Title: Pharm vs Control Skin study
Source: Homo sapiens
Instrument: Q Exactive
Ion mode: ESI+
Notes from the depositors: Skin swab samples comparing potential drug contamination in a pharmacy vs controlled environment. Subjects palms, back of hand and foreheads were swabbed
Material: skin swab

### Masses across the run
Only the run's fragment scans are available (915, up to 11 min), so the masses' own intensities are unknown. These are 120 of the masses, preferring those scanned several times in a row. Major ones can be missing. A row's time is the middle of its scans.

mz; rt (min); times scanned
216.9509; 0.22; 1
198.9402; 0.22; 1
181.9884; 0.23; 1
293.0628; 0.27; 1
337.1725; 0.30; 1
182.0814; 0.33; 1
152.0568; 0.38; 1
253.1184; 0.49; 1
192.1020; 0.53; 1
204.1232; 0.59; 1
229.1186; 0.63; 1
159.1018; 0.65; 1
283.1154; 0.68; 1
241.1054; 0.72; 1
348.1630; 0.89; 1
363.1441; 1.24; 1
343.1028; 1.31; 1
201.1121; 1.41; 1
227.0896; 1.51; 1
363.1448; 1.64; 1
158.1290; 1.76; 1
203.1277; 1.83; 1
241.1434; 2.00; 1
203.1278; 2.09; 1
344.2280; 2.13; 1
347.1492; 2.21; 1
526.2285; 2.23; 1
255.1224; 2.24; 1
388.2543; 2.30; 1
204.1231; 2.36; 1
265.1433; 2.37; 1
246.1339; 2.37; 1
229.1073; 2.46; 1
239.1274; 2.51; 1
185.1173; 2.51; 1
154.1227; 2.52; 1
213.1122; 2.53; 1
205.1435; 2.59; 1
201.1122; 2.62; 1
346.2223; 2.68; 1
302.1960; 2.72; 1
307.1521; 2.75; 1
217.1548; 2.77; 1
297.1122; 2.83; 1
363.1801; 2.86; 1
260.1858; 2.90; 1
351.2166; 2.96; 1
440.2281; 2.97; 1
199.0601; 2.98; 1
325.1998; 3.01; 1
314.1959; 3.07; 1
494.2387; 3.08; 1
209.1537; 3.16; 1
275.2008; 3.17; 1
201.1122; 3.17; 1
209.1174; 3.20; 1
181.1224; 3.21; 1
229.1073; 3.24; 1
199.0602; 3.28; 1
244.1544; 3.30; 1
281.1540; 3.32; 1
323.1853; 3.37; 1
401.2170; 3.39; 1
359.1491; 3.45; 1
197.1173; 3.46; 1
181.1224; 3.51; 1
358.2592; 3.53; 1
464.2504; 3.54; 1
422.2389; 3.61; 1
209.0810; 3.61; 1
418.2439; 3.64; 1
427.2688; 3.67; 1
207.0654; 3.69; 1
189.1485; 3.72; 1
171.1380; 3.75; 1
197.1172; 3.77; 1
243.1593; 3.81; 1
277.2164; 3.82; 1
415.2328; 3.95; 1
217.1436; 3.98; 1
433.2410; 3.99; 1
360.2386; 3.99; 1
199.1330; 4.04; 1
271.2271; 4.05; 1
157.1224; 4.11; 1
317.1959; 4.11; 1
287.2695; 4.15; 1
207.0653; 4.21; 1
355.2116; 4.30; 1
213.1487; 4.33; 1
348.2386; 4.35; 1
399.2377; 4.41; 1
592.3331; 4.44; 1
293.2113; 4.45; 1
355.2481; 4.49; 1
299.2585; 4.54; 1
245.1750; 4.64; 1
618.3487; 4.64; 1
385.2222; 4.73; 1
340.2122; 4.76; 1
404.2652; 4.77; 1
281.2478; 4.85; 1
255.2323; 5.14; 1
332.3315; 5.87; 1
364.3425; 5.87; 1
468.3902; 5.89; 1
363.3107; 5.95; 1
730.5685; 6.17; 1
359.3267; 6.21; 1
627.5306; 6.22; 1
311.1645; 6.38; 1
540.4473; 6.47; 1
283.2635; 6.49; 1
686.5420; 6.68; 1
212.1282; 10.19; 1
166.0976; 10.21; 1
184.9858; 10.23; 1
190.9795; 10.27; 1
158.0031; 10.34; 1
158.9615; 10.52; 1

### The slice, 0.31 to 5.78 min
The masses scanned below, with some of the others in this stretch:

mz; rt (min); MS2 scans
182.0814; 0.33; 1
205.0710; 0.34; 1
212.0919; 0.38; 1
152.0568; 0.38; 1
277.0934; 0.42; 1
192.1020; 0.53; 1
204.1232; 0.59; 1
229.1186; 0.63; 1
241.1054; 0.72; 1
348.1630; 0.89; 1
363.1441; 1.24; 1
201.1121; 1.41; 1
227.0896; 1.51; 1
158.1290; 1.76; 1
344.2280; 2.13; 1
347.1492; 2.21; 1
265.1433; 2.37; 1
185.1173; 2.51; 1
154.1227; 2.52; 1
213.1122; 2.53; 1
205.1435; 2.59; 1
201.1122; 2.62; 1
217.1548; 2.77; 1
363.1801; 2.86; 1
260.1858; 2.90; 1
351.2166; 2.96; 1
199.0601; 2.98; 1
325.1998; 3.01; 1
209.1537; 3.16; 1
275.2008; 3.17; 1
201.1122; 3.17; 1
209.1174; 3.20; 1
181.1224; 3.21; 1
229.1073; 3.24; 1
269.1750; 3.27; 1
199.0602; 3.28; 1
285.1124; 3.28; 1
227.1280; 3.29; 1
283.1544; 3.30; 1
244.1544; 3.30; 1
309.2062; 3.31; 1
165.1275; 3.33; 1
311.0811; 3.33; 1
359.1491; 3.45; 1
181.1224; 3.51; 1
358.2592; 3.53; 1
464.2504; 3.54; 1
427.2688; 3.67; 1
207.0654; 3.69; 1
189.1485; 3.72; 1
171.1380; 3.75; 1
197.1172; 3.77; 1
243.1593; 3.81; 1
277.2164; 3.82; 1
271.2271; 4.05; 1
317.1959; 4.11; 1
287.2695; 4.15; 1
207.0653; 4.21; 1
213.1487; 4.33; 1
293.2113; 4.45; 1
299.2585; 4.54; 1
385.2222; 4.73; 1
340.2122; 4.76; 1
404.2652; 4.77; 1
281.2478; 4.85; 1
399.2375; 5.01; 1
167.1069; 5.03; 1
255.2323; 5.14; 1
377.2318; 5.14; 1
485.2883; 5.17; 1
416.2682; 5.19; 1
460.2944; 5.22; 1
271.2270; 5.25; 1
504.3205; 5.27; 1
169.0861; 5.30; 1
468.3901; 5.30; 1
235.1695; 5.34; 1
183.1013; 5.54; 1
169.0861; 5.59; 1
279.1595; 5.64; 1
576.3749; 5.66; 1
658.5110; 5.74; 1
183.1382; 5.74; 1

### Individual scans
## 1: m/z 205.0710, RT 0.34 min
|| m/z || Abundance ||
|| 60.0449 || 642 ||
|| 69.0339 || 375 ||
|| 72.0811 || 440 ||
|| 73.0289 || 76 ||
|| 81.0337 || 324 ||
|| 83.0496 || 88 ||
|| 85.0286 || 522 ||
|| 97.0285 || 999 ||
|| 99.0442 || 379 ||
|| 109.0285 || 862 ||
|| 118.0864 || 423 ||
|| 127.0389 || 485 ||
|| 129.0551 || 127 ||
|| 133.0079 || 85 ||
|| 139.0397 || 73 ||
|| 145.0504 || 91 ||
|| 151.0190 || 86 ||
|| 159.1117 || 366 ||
Ion formula C8H13O6+; adduct and structure open. Estimated probability 1.00.
Fragment ions: 145.0504 C6H9O4+ (C2H4O2 lost); 139.0397 C7H7O3+; 129.0551 C6H9O3+ (C2H4O3 lost); 127.0389 C6H7O3+ (C2H6O3 lost); 109.0285 C6H5O2+; 99.0442 C5H7O2+; 97.0285 C5H5O2+; 85.0286 C4H5O2+; 83.0496 C5H7O+; 81.0337 C5H5O+; 73.0289 C3H5O2+; 69.0339 C4H5O+

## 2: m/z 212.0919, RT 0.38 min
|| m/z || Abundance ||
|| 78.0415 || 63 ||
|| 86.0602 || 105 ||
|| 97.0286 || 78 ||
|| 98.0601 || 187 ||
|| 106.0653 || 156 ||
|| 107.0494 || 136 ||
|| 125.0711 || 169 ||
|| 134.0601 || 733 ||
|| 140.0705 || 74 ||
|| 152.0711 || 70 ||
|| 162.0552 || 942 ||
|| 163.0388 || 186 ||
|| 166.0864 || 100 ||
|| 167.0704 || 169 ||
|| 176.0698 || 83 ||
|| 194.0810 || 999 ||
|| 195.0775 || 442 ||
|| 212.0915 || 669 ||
Ion formula C10H14NO4+; adduct and structure open. Estimated probability 1.00.
Fragment ions: 212.0915 C10H14NO4+ (precursor); 194.0810 C10H12NO3+ (H2O lost); 176.0698 C10H10NO2+ (2 H2O lost); 167.0704 C9H11O3+ (CH3NO lost); 166.0864 C9H12NO2+ (CH2O2 lost); 163.0388 C9H7O3+; 162.0552 C9H8NO2+; 152.0711 C8H10NO2+ (C2H4O2 lost); 140.0705 C7H10NO2+ (C3H4O2 lost); 134.0601 C8H8NO+ (C2H6O3 lost); 107.0494 C7H7O+; 106.0653 C7H8N+; 98.0601 C5H8NO+; 97.0286 C5H5O2+; 86.0602 C4H8NO+

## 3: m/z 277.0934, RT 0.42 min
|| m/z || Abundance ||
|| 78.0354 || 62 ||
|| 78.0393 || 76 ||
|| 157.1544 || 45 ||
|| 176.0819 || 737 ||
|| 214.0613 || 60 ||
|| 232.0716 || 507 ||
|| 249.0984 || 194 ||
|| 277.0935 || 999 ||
Ion formula C12H13N4O4+; adduct and structure open. Estimated probability 1.00.
Fragment ions: 277.0935 C12H13N4O4+ (precursor); 249.0984 C11H13N4O3+ (CO lost); 232.0716 C11H10N3O3+ (CH3NO lost); 214.0613 C11H8N3O2+ (CH5NO2 lost); 176.0819 C9H10N3O+

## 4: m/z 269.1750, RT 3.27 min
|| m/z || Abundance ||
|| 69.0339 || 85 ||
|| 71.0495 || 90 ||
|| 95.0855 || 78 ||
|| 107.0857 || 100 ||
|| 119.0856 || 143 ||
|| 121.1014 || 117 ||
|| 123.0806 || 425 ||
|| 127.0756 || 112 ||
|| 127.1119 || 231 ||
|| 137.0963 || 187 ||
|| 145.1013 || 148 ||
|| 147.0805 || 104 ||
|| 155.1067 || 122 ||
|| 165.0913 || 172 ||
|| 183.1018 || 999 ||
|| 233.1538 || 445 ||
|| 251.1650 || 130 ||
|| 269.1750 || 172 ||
Ion formula C15H25O4+; adduct and structure open. Estimated probability 1.00.
Fragment ions: 269.1750 C15H25O4+ (precursor); 251.1650 C15H23O3+ (H2O lost); 233.1538 C15H21O2+ (2 H2O lost); 183.1018 C10H15O3+ (C5H10O lost); 165.0913 C10H13O2+; 155.1067 C9H15O2+; 147.0805 C10H11O+; 145.1013 C11H13+; 137.0963 C9H13O+; 127.1119 C8H15O+; 127.0756 C7H11O2+; 121.1014 C9H13+; 119.0856 C9H11+; 107.0857 C8H11+; 95.0855 C7H11+; 71.0495 C4H7O+; 69.0339 C4H5O+

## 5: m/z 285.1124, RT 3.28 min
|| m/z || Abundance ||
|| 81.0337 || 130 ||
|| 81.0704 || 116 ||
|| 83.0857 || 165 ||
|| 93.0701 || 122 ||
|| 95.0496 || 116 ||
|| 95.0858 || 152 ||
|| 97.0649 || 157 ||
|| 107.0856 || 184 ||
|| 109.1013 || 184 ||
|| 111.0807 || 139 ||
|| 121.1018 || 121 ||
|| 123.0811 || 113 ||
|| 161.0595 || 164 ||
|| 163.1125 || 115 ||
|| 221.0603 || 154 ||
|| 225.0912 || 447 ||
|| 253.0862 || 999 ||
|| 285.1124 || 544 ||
Ion formula C17H17O4+; adduct and structure open. Estimated probability 1.00.
Fragment ions: 285.1124 C17H17O4+ (precursor); 253.0862 C16H13O3+ (CH4O lost); 225.0912 C15H13O2+ (C2H4O2 lost); 221.0603 C15H9O2+; 161.0595 C10H9O2+; 121.1018 C9H13+; 111.0807 C7H11O+; 107.0856 C8H11+; 97.0649 C6H9O+; 95.0858 C7H11+; 95.0496 C6H7O+; 93.0701 C7H9+; 83.0857 C6H11+; 81.0704 C6H9+; 81.0337 C5H5O+
Candidates for C17H18O5 [M+H-H2O]+, with the chance of each: guaiacyl chalcone, COc1cc(C=CC(O)c2ccc(O)c(OC)c2)ccc1O 0.40; something else 0.60

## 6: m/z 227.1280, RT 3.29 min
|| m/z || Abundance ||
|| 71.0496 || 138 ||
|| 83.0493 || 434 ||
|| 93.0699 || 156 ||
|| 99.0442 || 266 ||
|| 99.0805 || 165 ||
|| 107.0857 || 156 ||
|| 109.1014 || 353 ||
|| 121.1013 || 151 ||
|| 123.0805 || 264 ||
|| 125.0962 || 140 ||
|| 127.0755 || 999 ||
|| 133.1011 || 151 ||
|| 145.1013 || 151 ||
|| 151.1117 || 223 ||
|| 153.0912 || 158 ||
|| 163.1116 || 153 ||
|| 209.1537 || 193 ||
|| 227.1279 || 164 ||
Ion formula C12H19O4+; adduct and structure open. Estimated probability 0.99.
Fragment ions: 227.1279 C12H19O4+ (precursor); 163.1116 C11H15O+ (CH2O2 + H2O lost); 153.0912 C9H13O2+ (C3H6O2 lost); 151.1117 C10H15O+ (C2H4O3 lost); 145.1013 C11H13+; 133.1011 C10H13+ (C2H6O4 lost); 127.0755 C7H11O2+; 125.0962 C8H13O+; 121.1013 C9H13+; 109.1014 C8H13+; 107.0857 C8H11+; 99.0805 C6H11O+; 99.0442 C5H7O2+; 93.0699 C7H9+; 83.0493 C5H7O+; 71.0496 C4H7O+

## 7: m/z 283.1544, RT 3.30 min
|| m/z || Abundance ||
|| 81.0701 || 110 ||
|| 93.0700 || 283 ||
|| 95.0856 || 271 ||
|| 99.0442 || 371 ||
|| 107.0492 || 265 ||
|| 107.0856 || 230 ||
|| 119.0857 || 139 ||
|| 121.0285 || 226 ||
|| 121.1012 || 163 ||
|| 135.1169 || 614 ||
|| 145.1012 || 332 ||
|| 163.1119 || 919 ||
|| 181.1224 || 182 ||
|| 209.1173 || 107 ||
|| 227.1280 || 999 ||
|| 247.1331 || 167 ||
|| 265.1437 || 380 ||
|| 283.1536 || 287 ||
Ion formula C15H23O5+; adduct and structure open. Estimated probability 1.00.
Fragment ions: 283.1536 C15H23O5+ (precursor); 265.1437 C15H21O4+ (H2O lost); 247.1331 C15H19O3+ (2 H2O lost); 227.1280 C12H19O4+ (C3H4O lost); 209.1173 C12H17O3+ (C3H6O2 lost); 181.1224 C11H17O2+; 163.1119 C11H15O+; 145.1012 C11H13+; 135.1169 C10H15+; 121.1012 C9H13+; 121.0285 C7H5O2+; 119.0857 C9H11+; 107.0856 C8H11+; 107.0492 C7H7O+; 99.0442 C5H7O2+; 95.0856 C7H11+; 93.0700 C7H9+; 81.0701 C6H9+

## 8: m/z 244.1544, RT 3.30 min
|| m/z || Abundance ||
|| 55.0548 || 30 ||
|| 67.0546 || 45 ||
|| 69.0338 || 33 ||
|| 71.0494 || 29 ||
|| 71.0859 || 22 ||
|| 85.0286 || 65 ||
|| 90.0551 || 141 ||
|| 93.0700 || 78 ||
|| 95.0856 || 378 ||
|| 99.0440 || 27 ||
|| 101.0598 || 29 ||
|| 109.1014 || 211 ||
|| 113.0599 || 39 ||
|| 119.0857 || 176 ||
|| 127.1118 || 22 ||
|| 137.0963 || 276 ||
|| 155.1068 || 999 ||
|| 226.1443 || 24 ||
Ion formula C12H22NO4+; adduct and structure open. Estimated probability 1.00.
Fragment ions: 155.1068 C9H15O2+ (C3H7NO2 lost); 137.0963 C9H13O+; 119.0857 C9H11+; 109.1014 C8H13+; 95.0856 C7H11+; 93.0700 C7H9+; 90.0551 C3H8NO2+; 85.0286 C4H5O2+; 67.0546 C5H7+

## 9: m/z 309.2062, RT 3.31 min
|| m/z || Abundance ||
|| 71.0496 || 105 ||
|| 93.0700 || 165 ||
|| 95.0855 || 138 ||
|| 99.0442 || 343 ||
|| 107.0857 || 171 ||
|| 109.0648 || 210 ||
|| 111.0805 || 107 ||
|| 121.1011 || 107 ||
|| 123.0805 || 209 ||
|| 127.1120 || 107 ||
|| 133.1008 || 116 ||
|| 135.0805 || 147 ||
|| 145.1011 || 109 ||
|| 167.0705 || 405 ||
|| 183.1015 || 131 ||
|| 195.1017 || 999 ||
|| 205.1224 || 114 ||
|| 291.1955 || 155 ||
Ion formula C18H29O4+; adduct and structure open. Estimated probability 0.99.
Fragment ions: 291.1955 C18H27O3+ (H2O lost); 205.1224 C13H17O2+; 195.1017 C11H15O3+; 183.1015 C10H15O3+; 167.0705 C9H11O3+; 145.1011 C11H13+; 135.0805 C9H11O+; 133.1008 C10H13+; 127.1120 C8H15O+; 121.1011 C9H13+; 111.0805 C7H11O+; 109.0648 C7H9O+; 107.0857 C8H11+; 99.0442 C5H7O2+; 95.0855 C7H11+; 93.0700 C7H9+; 71.0496 C4H7O+

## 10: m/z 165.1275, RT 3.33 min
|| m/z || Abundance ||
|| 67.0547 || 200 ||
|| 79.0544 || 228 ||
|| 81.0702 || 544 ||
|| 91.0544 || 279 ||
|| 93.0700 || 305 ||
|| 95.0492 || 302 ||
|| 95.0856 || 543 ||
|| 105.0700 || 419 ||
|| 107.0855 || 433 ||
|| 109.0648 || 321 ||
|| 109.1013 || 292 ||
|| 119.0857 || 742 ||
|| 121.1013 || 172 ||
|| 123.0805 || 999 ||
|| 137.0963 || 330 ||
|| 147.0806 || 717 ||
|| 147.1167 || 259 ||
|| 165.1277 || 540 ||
Ion formula C11H17O+; adduct and structure open. Estimated probability 1.00.
Fragment ions: 165.1277 C11H17O+ (precursor); 147.1167 C11H15+ (H2O lost); 137.0963 C9H13O+ (C2H4 lost); 121.1013 C9H13+ (C2H4O lost); 119.0857 C9H11+ (C2H6O lost); 109.1013 C8H13+ (C3H4O lost); 109.0648 C7H9O+ (C4H8 lost); 107.0855 C8H11+ (C3H6O lost); 105.0700 C8H9+ (C3H8O lost); 95.0856 C7H11+ (C4H6O lost); 95.0492 C6H7O+ (C5H10 lost); 93.0700 C7H9+ (C4H8O lost); 91.0544 C7H7+ (C4H10O lost); 81.0702 C6H9+ (C5H8O lost); 79.0544 C6H7+ (C5H10O lost); 67.0547 C5H7+ (C6H10O lost)

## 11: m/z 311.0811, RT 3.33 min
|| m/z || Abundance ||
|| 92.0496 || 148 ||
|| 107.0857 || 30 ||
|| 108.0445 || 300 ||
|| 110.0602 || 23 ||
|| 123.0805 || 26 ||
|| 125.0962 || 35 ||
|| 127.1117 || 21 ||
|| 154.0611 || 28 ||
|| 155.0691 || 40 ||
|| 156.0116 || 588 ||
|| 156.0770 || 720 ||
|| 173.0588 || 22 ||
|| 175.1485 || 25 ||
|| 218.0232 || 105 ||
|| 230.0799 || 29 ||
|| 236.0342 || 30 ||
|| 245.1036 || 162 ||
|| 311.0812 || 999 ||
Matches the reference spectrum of Sulfadimethoxine. Formula C12H14N4O4S, ion [M+H]+, structure c1(S(=O)(=O)Nc2cc(OC)nc(OC)n2)ccc(N)cc1. The spectrum does not separate it from Sulfadoxine (COc1ncnc(NS(=O)(=O)c2ccc(N)cc2)c1OC). Belongs to Benzenoids > Benzene and substituted derivatives.
Fragment ions: 311.0812 C12H15N4O4S+ (precursor); 245.1036 C12H13N4O2+ (H2O2S lost); 218.0232 C6H8N3O4S+ (C6H7N lost); 156.0770 C6H10N3O2+; 156.0116 C6H6NO2S+; 154.0611 C6H8N3O2+; 110.0602 C6H8NO+; 108.0445 C6H6NO+; 92.0496 C6H6N+

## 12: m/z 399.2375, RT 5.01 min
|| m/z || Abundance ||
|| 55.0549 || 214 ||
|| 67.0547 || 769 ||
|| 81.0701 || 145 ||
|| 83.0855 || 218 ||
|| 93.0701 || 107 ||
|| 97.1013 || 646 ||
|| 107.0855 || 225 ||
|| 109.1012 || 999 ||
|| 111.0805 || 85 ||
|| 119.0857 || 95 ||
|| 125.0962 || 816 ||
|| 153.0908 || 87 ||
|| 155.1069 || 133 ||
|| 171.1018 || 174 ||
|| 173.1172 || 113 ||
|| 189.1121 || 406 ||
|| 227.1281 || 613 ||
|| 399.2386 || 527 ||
Ion C21H35O7+, likely [M+H]+ of C21H34O7; structure open. Estimated probability 0.72.
Fragment ions: 399.2386 C21H35O7+ (precursor); 227.1281 C12H19O4+; 189.1121 C9H17O4+; 173.1172 C9H17O3+; 171.1018 C9H15O3+; 155.1069 C9H15O2+; 153.0908 C9H13O2+; 125.0962 C8H13O+; 119.0857 C9H11+; 111.0805 C7H11O+; 109.1012 C8H13+; 107.0855 C8H11+; 97.1013 C7H13+; 93.0701 C7H9+; 83.0855 C6H11+; 81.0701 C6H9+; 67.0547 C5H7+; 55.0549 C4H7+

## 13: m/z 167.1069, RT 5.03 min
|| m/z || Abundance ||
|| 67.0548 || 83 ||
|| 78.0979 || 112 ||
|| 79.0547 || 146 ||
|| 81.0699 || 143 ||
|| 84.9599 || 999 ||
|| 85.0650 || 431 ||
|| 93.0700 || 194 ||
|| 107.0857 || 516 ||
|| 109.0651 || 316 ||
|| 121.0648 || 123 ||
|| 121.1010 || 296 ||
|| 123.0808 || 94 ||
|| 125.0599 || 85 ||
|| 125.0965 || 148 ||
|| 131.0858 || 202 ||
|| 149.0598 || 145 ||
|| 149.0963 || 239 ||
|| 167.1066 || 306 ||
Ion formula C10H15O2+; adduct and structure open. Estimated probability 1.00.
Fragment ions: 167.1066 C10H15O2+ (precursor); 149.0963 C10H13O+ (H2O lost); 131.0858 C10H11+ (2 H2O lost); 125.0965 C8H13O+ (C2H2O lost); 125.0599 C7H9O2+ (C3H6 lost); 121.1010 C9H13+ (CH2O2 lost); 121.0648 C8H9O+ (C2H6O lost); 109.0651 C7H9O+ (C3H6O lost); 107.0857 C8H11+ (C2H4O2 lost); 93.0700 C7H9+ (C3H6O2 lost); 85.0650 C5H9O+ (C5H6O lost); 81.0699 C6H9+ (C4H6O2 lost); 79.0547 C6H7+ (C4H8O2 lost); 67.0548 C5H7+

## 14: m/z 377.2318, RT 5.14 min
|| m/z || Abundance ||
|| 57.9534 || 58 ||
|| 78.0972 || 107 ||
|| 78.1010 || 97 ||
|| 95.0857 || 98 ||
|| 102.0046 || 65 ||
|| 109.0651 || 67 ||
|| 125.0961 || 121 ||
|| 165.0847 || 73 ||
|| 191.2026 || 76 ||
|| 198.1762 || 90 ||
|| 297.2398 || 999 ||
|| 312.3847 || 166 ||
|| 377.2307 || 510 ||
Small ions: 125.0961 C8H13O+, 109.0651 C7H9O+, 95.0857 C7H11+. No formula scored well. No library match.

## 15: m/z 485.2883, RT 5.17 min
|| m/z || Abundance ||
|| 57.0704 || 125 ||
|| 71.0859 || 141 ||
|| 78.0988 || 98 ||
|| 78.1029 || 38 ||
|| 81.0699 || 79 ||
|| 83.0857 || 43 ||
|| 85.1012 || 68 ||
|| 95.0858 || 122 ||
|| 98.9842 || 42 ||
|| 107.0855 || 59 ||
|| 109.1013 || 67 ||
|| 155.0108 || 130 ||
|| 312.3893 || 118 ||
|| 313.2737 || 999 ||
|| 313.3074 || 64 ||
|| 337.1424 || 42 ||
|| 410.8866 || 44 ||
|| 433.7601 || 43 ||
Tentatively the lipid LPG 16:0 (C22H45O9P, [M+H]+). Estimated probability 0.67.
Fragment ions: 313.2737 C19H37O3+; 155.0108 C3H8O5P+; 109.1013 C8H13+; 107.0855 C8H11+; 98.9842 H4O4P+; 95.0858 C7H11+; 85.1012 C6H13+; 83.0857 C6H11+; 81.0699 C6H9+; 71.0859 C5H11+; 57.0704 C4H9+

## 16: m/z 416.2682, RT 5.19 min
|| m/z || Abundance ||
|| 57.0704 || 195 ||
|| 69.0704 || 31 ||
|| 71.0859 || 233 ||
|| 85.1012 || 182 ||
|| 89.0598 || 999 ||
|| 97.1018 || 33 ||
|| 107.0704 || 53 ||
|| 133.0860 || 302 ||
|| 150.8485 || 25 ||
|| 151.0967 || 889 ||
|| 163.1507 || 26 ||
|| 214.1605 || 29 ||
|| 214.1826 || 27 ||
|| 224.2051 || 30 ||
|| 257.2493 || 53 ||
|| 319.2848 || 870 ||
Tentatively 2-[2-(2-dodecoxyethoxy)ethoxy]ethyl hydrogen sulfate, CCCCCCCCCCCCOCCOCCOCCOS(=O)(=O)O or a related isomer (C18H38O7S, [M+NH4]+). Estimated probability 0.69. Class: Organic sulfuric acids and derivatives.
Fragment ions: 319.2848 C18H39O4+ (H3NO3S lost); 151.0967 C6H15O4+; 133.0860 C6H13O3+; 107.0704 C4H11O3+; 89.0598 C4H9O2+; 85.1012 C6H13+; 71.0859 C5H11+; 57.0704 C4H9+

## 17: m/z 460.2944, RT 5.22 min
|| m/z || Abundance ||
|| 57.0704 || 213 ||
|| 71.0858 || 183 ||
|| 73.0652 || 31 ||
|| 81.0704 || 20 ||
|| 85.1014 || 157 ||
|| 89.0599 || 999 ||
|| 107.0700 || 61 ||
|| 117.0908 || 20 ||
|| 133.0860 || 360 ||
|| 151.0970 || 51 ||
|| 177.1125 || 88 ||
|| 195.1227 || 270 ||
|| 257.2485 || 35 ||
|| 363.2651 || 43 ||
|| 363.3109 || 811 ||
Likely CCCCCCCCCCCCOCCOCCOCCOCCOS(=O)(=O)O or a close isomer (C20H42O8S, [M+NH4]+). Estimated probability 0.74.
Fragment ions: 363.3109 C20H43O5+ (H3NO3S lost); 195.1227 C8H19O5+; 177.1125 C8H17O4+; 151.0970 C6H15O4+; 133.0860 C6H13O3+; 107.0700 C4H11O3+; 89.0599 C4H9O2+; 85.1014 C6H13+; 71.0858 C5H11+; 57.0704 C4H9+

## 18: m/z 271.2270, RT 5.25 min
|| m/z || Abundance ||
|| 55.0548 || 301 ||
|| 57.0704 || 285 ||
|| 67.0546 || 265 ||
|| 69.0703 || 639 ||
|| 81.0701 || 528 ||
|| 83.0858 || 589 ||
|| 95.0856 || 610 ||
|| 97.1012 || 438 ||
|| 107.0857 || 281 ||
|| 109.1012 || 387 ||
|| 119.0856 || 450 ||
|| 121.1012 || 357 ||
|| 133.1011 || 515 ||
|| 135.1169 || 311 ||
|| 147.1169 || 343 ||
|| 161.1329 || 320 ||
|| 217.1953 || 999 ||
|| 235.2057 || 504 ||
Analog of 16-hydroxypalmitic acid (O=C(O)CCCCCCCCCCCCCCCO); mass difference -2.0157, -H2. Ion C16H31O3+, neutral C16H30O3. Most simply two fewer hydrogens (one more ring or double bond), position undetermined. The link is tentative.
Fragment ions: 235.2057 C16H27O+ (2 H2O lost); 217.1953 C16H25+ (3 H2O lost); 147.1169 C11H15+; 135.1169 C10H15+; 133.1011 C10H13+; 121.1012 C9H13+; 119.0856 C9H11+; 109.1012 C8H13+; 107.0857 C8H11+; 97.1012 C7H13+; 95.0856 C7H11+; 83.0858 C6H11+; 81.0701 C6H9+; 69.0703 C5H9+; 67.0546 C5H7+; 57.0704 C4H9+; 55.0548 C4H7+

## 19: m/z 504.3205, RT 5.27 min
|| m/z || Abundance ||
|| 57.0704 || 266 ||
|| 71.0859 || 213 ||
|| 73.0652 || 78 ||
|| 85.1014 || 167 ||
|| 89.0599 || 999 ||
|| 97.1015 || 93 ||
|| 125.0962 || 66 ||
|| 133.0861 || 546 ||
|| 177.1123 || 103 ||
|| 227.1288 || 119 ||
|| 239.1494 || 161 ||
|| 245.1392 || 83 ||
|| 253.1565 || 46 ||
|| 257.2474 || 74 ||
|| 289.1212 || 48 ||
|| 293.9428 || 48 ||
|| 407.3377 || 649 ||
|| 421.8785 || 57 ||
Likely C12-alkyl-5-ethoxy-sulfate, CCCCCCCCCCCCOCCOCCOCCOCCOCCOS(=O)(=O)O or a close isomer (C22H46O9S, [M+NH4]+). Estimated probability 0.71. Class: Organic sulfuric acids and derivatives.
Fragment ions: 407.3377 C22H47O6+ (H3NO3S lost); 257.2474 C16H33O2+; 245.1392 C12H21O5+; 239.1494 C10H23O6+; 227.1288 C12H19O4+; 177.1123 C8H17O4+; 133.0861 C6H13O3+; 125.0962 C8H13O+; 97.1015 C7H13+; 89.0599 C4H9O2+; 85.1014 C6H13+; 73.0652 C4H9O+; 71.0859 C5H11+; 57.0704 C4H9+

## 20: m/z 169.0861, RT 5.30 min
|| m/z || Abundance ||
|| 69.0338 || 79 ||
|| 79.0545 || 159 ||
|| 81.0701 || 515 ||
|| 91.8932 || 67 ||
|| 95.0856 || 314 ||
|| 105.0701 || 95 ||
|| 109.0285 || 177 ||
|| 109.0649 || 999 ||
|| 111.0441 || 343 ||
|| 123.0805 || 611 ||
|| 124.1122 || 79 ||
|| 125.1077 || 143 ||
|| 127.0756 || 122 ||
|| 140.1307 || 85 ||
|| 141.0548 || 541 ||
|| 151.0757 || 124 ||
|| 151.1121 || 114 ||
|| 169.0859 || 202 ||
Ion C9H13O3+, likely [M+H]+ of C9H12O3; structure open. Estimated probability 0.77.
Fragment ions: 169.0859 C9H13O3+ (precursor); 151.0757 C9H11O2+ (H2O lost); 141.0548 C7H9O3+ (C2H4 lost); 127.0756 C7H11O2+ (C2H2O lost); 111.0441 C6H7O2+ (C3H6O lost); 109.0649 C7H9O+ (C2H4O2 lost); 109.0285 C6H5O2+ (C3H8O lost); 105.0701 C8H9+ (CH2O2 + H2O lost); 95.0856 C7H11+ (C2H2O3 lost); 81.0701 C6H9+ (C3H4O3 lost); 79.0545 C6H7+ (C3H6O3 lost); 69.0338 C4H5O+
Candidates for C9H12O3 [M+H]+, with the chance of each: 3-methyl-2-(3-oxobutyl)-2H-furan-5-one, CC(=O)CCC1OC(=O)C=C1C 0.24; CC(=O)CCC1=C(C)COC1=O (in silico) 0.08; 3,5-dimethyl-5-(2-oxopropyl)furan-2-one, CC(=O)CC1(C)C=C(C)C(=O)O1 0.05; 2-(3-oxobutyl)cyclopentane-1,3-dione, CC(=O)CCC1C(=O)CCC1=O 0.03; something else 0.60

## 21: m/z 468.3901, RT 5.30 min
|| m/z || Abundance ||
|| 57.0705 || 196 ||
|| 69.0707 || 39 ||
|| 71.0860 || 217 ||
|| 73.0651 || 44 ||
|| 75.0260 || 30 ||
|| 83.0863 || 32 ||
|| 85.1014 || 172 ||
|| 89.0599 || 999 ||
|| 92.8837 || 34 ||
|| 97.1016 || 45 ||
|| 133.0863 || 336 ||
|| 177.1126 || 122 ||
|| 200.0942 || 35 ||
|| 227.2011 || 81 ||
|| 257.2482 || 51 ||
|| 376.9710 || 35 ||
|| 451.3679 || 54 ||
Tentatively Hexaethylene glycol monododecyl ether, CCCCCCCCCCCCOCCOCCOCCOCCOCCOCCO or a related isomer (C24H50O7, [M+NH4]+). Estimated probability 0.55. Class: Organooxygen compounds.
Fragment ions: 257.2482 C16H33O2+; 227.2011 C14H27O2+; 97.1016 C7H13+; 85.1014 C6H13+; 73.0651 C4H9O+; 71.0860 C5H11+; 57.0705 C4H9+

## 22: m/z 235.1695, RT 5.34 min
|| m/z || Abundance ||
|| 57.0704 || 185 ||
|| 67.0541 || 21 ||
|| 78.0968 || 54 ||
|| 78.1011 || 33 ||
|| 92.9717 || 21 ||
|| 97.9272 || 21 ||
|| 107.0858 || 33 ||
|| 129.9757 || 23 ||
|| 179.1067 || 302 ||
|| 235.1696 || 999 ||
Likely 3,5-Ditert-butyl-4-hydroxybenzaldehyde, CC(C)(C)c1cc(C=O)cc(C(C)(C)C)c1O (C15H22O2, [M+H]+). Estimated probability 0.85.
Fragment ions: 235.1696 C15H23O2+ (precursor); 179.1067 C11H15O2+ (C4H8 lost); 107.0858 C8H11+; 67.0541 C5H7+; 57.0704 C4H9+
Candidates for C15H22O2 [M+H]+, with the chance of each: 3,5-Ditert-butyl-4-hydroxybenzaldehyde, CC(C)(C)c1cc(C=O)cc(C(C)(C)C)c1O 0.85; 3,5-Di-tert-butylsalicylaldehyde, CC(C)(C)c1cc(C=O)c(O)c(C(C)(C)C)c1 0.06; something else 0.09

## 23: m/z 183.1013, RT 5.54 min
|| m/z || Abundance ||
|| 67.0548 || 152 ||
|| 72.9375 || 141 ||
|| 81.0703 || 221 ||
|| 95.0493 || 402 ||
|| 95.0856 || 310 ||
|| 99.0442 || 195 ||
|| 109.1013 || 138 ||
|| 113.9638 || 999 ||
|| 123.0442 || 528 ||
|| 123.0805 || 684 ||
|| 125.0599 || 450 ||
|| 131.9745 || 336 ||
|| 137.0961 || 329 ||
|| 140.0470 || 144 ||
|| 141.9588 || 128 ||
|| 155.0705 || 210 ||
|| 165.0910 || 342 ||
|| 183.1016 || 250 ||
Ion C10H15O3+, likely [M+H]+ of C10H14O3; structure open. Estimated probability 0.79.
Fragment ions: 183.1016 C10H15O3+ (precursor); 165.0910 C10H13O2+ (H2O lost); 155.0705 C8H11O3+ (C2H4 lost); 140.0470 C7H8O3+•; 137.0961 C9H13O+ (CH2O2 lost); 125.0599 C7H9O2+ (C3H6O lost); 123.0442 C7H7O2+ (C3H8O lost); 109.1013 C8H13+ (C2H2O3 lost); 99.0442 C5H7O2+ (C5H8O lost); 95.0856 C7H11+ (C3H4O3 lost); 95.0493 C6H7O+ (C4H8O2 lost); 81.0703 C6H9+; 67.0548 C5H7+

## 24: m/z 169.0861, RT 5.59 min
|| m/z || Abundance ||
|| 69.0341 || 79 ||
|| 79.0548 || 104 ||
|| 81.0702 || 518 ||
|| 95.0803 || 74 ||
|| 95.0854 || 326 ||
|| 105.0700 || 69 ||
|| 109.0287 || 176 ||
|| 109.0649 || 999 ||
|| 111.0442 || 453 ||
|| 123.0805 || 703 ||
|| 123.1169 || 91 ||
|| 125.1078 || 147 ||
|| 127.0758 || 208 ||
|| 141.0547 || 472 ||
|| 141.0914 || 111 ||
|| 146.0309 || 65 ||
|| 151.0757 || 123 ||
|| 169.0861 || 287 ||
Ion C9H13O3+, likely [M+H]+ of C9H12O3; structure open. Estimated probability 0.78.
Fragment ions: 169.0861 C9H13O3+ (precursor); 151.0757 C9H11O2+ (H2O lost); 141.0914 C8H13O2+ (CO lost); 141.0547 C7H9O3+ (C2H4 lost); 127.0758 C7H11O2+ (C2H2O lost); 111.0442 C6H7O2+ (C3H6O lost); 109.0649 C7H9O+ (C2H4O2 lost); 109.0287 C6H5O2+ (C3H8O lost); 105.0700 C8H9+ (CH2O2 + H2O lost); 95.0854 C7H11+ (C2H2O3 lost); 81.0702 C6H9+ (C3H4O3 lost); 79.0548 C6H7+ (C3H6O3 lost); 69.0341 C4H5O+
Candidates for C9H12O3 [M+H]+, with the chance of each: 3-methyl-2-(3-oxobutyl)-2H-furan-5-one, CC(=O)CCC1OC(=O)C=C1C 0.24; CC(=O)CCC1=C(C)COC1=O (in silico) 0.08; 3,5-dimethyl-5-(2-oxopropyl)furan-2-one, CC(=O)CC1(C)C=C(C)C(=O)O1 0.05; 2-(3-oxobutyl)cyclopentane-1,3-dione, CC(=O)CCC1C(=O)CCC1=O 0.03; something else 0.60

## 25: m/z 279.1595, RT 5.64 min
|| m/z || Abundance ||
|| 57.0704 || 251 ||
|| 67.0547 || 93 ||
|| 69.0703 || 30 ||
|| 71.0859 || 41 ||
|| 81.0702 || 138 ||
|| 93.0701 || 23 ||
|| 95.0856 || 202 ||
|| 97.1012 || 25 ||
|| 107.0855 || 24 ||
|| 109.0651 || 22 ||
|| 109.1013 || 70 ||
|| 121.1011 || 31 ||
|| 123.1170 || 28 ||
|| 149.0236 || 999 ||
Tentatively Dibutyl phthalate, CCCCOC(=O)c1ccccc1C(=O)OCCCC or a related isomer (C16H22O4, [M+H]+). Estimated probability 0.66. Class: Benzene and substituted derivatives.
Fragment ions: 149.0236 C8H5O3+; 109.1013 C8H13+; 95.0856 C7H11+; 81.0702 C6H9+; 71.0859 C5H11+; 67.0547 C5H7+; 57.0704 C4H9+

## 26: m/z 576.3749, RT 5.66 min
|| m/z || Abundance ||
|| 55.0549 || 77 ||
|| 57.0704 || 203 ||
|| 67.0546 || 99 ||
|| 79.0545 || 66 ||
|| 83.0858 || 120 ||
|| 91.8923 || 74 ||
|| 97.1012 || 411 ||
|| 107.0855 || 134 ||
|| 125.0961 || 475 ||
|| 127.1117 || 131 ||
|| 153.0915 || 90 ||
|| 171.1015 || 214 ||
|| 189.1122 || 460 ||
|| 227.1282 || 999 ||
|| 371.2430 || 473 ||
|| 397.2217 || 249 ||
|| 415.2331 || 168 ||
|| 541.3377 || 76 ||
Tentative composition C29H54NO10+.
Fragment ions: 541.3377 C29H49O9+ (H2O + NH3 lost); 415.2331 C21H35O8+; 371.2430 C20H35O6+; 227.1282 C12H19O4+; 189.1122 C9H17O4+; 171.1015 C9H15O3+; 153.0915 C9H13O2+; 127.1117 C8H15O+; 125.0961 C8H13O+; 107.0855 C8H11+; 97.1012 C7H13+; 83.0858 C6H11+; 79.0545 C6H7+; 67.0546 C5H7+; 57.0704 C4H9+; 55.0549 C4H7+

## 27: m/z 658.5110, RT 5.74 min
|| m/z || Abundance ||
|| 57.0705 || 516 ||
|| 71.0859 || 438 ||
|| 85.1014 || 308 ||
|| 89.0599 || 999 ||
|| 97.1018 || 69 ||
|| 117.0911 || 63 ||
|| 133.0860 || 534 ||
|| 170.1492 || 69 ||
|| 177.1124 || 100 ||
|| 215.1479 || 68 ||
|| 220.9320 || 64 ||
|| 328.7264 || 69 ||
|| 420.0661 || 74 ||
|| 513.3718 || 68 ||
Tentatively C13-Alcohol-10-ethoxylate, CCCCCCCCCCCCCOCCOCCOCCOCCOCCOCCOCCOCCOCCOCCO or a related isomer (C33H68O11, [M+NH4]+). Estimated probability 0.52. Class: Organooxygen compounds.
Fragment ions: 177.1124 C8H17O4+; 133.0860 C6H13O3+; 117.0911 C6H13O2+; 97.1018 C7H13+; 89.0599 C4H9O2+; 85.1014 C6H13+; 71.0859 C5H11+; 57.0705 C4H9+
Candidates for C33H68O11 [M+NH4]+, with the chance of each: C13-Alcohol-10-ethoxylate, CCCCCCCCCCCCCOCCOCCOCCOCCOCCOCCOCCOCCOCCOCCO 0.38; CC(C)CCCCCCCCCCOCCOCCOCCOCCOCCOCCOCCOCCOCCOCCO 0.04; something else 0.58

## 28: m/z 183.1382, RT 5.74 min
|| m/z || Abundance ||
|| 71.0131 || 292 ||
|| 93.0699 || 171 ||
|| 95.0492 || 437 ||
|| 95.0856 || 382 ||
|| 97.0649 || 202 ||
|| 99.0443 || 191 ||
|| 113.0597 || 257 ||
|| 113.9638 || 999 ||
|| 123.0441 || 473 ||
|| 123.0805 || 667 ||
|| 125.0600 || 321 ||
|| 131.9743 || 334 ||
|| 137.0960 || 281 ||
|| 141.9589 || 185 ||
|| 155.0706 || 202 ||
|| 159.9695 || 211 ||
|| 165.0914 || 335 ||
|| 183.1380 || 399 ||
Ion C11H19O2+, likely [M+H]+ of C11H18O2; structure open. Estimated probability 0.75.
Fragment ions: 183.1380 C11H19O2+ (precursor); 137.0960 C9H13O+ (C2H6O lost); 125.0600 C7H9O2+ (C4H10 lost); 113.0597 C6H9O2+ (C5H10 lost); 99.0443 C5H7O2+ (C6H12 lost); 97.0649 C6H9O+ (C5H10O lost); 95.0856 C7H11+ (C4H8O2 lost); 95.0492 C6H7O+ (C5H12O lost); 93.0699 C7H9+ (C4H10O2 lost); 71.0131 C3H3O2+

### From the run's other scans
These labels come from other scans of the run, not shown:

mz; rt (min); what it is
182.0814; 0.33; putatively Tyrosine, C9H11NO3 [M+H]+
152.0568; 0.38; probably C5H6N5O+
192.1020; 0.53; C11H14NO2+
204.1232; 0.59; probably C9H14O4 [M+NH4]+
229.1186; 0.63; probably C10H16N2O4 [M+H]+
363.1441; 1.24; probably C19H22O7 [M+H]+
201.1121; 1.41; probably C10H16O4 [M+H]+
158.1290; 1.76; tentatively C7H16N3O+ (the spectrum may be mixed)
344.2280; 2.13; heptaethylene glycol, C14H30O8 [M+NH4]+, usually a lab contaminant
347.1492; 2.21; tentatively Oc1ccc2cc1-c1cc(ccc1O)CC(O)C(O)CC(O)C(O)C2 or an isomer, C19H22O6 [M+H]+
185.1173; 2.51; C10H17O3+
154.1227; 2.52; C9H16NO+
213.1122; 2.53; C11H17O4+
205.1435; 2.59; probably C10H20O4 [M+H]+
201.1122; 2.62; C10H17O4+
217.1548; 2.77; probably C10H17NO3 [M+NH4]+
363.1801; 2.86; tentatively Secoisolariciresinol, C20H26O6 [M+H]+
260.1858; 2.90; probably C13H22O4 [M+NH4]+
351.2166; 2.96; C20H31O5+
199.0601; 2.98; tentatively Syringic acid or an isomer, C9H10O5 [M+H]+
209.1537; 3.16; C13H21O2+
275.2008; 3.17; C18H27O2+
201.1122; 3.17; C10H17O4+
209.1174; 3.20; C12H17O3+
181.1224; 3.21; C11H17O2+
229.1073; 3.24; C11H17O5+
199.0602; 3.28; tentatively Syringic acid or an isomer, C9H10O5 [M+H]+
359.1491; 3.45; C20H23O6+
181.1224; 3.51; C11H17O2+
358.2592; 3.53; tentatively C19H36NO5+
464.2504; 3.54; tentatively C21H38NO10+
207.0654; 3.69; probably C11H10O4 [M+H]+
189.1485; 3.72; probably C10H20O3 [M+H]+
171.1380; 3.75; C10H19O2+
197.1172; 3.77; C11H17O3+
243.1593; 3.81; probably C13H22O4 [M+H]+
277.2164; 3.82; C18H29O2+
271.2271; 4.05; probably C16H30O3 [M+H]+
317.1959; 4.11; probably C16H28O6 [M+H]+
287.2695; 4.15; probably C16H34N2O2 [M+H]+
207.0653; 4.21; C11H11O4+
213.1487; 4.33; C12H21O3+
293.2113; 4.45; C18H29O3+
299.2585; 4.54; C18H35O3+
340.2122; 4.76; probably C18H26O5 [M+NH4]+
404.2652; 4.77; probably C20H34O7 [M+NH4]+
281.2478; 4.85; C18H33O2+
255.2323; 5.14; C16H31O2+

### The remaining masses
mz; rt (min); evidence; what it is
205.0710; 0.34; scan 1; C8H13O6+
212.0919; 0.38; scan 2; C10H14NO4+
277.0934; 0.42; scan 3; C12H13N4O4+
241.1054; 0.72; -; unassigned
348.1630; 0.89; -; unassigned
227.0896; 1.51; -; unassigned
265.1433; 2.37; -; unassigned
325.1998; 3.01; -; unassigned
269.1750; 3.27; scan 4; C15H25O4+
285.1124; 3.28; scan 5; C17H17O4+
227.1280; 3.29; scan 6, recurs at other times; C12H19O4+ (perhaps background, or a peak's tail)
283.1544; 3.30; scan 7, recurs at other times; C15H23O5+ (perhaps background, or a peak's tail)
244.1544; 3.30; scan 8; C12H22NO4+
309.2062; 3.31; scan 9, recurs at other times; C18H29O4+ (perhaps background, or a peak's tail)
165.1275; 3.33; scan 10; C11H17O+
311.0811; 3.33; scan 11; putatively Sulfadimethoxine or an isomer, C12H14N4O4S [M+H]+, often an added standard
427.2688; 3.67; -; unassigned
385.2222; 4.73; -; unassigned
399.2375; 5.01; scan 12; probably C21H34O7 [M+H]+
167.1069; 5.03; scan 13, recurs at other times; C10H15O2+ (perhaps background, or a peak's tail)
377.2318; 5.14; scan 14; unassigned
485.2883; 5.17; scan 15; tentatively LPG 16:0, C22H45O9P [M+H]+
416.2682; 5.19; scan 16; tentatively 2-[2-(2-dodecoxyethoxy)ethoxy]ethyl hydrogen sulfate or an isomer, C18H38O7S [M+NH4]+, usually a lab contaminant
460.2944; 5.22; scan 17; likely CCCCCCCCCCCCOCCOCCOCCOCCOS(=O)(=O)O or an isomer, C20H42O8S [M+NH4]+, usually a lab contaminant
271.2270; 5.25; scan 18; C16H31O3+
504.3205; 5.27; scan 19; likely C12-alkyl-5-ethoxy-sulfate or an isomer, C22H46O9S [M+NH4]+, usually a lab contaminant
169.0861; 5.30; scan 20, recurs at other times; probably C9H12O3 [M+H]+ (perhaps background, or a peak's tail)
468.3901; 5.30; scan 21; tentatively Hexaethylene glycol monododecyl ether or an isomer, C24H50O7 [M+NH4]+, usually a lab contaminant
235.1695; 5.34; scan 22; likely 3,5-Ditert-butyl-4-hydroxybenzaldehyde, C15H22O2 [M+H]+, usually a lab contaminant
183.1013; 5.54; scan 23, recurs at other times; probably C10H14O3 [M+H]+ (perhaps background, or a peak's tail)
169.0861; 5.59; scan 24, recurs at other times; probably C9H12O3 [M+H]+ (perhaps background, or a peak's tail)
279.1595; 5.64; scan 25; tentatively Dibutyl phthalate or an isomer, C16H22O4 [M+H]+, usually a lab contaminant
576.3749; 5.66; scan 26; tentatively C29H54NO10+
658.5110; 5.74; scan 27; tentatively C13-Alcohol-10-ethoxylate or an isomer, C33H68O11 [M+NH4]+, usually a lab contaminant
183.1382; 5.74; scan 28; probably C11H18O2 [M+H]+